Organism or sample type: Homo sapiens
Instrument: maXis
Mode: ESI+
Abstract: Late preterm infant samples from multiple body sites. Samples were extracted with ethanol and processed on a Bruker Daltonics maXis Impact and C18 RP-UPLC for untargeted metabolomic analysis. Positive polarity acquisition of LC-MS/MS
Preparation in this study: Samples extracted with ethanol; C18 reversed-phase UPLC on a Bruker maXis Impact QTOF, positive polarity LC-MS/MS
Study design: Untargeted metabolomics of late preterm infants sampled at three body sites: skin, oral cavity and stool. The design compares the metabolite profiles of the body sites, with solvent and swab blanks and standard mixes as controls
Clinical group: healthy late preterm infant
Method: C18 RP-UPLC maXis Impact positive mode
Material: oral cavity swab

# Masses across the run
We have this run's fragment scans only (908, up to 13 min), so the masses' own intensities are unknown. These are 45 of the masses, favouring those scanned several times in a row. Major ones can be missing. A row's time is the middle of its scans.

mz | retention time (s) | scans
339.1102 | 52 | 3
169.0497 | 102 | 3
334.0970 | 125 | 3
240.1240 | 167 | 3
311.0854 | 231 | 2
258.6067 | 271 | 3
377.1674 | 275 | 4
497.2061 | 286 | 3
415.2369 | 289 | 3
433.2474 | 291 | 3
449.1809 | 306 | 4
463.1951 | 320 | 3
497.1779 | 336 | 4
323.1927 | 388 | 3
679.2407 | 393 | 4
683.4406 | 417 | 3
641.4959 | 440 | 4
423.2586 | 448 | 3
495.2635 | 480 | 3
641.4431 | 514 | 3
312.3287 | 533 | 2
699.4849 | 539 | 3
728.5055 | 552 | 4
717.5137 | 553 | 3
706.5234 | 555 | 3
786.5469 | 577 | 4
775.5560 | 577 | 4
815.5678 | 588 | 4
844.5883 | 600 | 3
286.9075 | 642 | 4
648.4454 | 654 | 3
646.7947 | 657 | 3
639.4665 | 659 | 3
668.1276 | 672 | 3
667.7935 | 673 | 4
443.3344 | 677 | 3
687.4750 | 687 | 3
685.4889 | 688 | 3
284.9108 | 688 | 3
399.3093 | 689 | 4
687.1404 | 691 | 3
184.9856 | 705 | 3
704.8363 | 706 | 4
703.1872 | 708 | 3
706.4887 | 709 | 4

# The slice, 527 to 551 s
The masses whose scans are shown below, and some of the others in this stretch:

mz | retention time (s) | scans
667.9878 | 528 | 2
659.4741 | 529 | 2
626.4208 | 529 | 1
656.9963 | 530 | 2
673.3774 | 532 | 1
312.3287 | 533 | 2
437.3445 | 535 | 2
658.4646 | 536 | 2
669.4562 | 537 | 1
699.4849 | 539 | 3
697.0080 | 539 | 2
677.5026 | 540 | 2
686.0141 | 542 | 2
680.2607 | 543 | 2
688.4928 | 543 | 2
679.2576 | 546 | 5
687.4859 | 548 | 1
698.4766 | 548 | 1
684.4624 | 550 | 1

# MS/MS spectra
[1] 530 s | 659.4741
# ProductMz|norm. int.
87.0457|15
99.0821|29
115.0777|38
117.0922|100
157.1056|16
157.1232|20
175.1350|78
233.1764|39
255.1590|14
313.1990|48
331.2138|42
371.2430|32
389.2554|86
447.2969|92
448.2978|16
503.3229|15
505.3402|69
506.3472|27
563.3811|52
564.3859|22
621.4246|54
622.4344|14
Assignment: Formula candidates: C36H67O10+ 0.38. Fragments with one fitting formula: 87.0457 C4H7O2+.

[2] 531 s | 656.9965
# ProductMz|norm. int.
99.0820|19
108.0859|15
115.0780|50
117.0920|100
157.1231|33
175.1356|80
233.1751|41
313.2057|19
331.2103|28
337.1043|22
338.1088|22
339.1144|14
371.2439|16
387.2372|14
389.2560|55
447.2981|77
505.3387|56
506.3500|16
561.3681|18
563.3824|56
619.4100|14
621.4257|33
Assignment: No confident match or formula.

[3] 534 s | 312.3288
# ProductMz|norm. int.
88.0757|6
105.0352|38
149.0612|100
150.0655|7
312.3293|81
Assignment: Ion formula C20H42NO+; adduct and structure open. A better scan would help confirm this. Much of the strong signal is not assigned to this ion.

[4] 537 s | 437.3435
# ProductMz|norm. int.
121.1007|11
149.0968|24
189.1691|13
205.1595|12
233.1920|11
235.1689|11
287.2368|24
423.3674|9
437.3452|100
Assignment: Ion formula C30H45O2+; adduct and structure open. A better scan would help confirm this. (p = 0.95).
Fragment ions: 121.1007 = C9H13+; 149.0968 = C10H13O+; 205.1595 = C14H21O+; 233.1920 = C16H25O+; 235.1689 = C15H23O2+; 287.2368 = C20H31O+ (loss of C10H14O); 437.3452 = precursor
Chance of each structure for C30H44O2 [M+H]+: CC1CCC2(C)CCC3(C)C(=CC(=O)C4C5(C)C=CC(=O)C(C)(C)C5CCC43C)C2C1C (in silico): 12%; CC1(C)CCC2(C)CCC3(C)C(=CC(=O)C4C5(C)C=CC(=O)C(C)(C)C5CCC43C)C2C1 (in silico): 6%; none of these: 82%

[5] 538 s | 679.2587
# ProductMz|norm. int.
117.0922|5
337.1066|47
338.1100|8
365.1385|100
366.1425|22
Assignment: Formula candidates: C33H43O15+ 0.49.

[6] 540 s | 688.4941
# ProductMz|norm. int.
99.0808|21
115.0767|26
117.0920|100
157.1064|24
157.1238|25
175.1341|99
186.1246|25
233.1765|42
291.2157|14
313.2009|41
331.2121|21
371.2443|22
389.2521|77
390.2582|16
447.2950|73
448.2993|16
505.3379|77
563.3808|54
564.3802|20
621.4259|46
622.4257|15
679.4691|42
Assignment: No confident match or formula.

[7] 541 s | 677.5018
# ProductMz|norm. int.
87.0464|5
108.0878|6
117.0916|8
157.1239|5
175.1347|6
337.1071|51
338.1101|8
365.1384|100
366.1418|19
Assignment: Ion formula probably C37H70N2NaO7+. A better scan would help confirm this.

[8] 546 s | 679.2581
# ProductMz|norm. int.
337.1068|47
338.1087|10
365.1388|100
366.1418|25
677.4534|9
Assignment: Formula candidates: C33H43O15+ 0.40.

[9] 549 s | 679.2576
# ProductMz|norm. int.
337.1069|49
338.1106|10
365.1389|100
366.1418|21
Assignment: Formula candidates: C33H43O15+ 0.35; C31H44NaO15+ 0.10; C28H43N2O17+ 0.08.

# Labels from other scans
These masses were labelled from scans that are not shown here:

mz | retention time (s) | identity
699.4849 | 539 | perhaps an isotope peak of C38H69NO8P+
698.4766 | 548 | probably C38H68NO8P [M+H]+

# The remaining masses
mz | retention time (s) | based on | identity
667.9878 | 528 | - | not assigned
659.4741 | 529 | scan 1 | not assigned
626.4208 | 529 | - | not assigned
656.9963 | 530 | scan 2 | not assigned
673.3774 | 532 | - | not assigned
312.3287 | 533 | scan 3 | probably C20H42NO+ (the spectrum may be mixed)
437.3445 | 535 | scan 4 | probably C30H45O2+
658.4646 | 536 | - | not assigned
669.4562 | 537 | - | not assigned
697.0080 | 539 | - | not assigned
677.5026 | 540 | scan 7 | tentatively C37H70N2NaO7+
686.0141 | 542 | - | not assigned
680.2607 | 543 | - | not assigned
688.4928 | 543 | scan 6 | not assigned
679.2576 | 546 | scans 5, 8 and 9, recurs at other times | not assigned (perhaps background, or a peak's tail)
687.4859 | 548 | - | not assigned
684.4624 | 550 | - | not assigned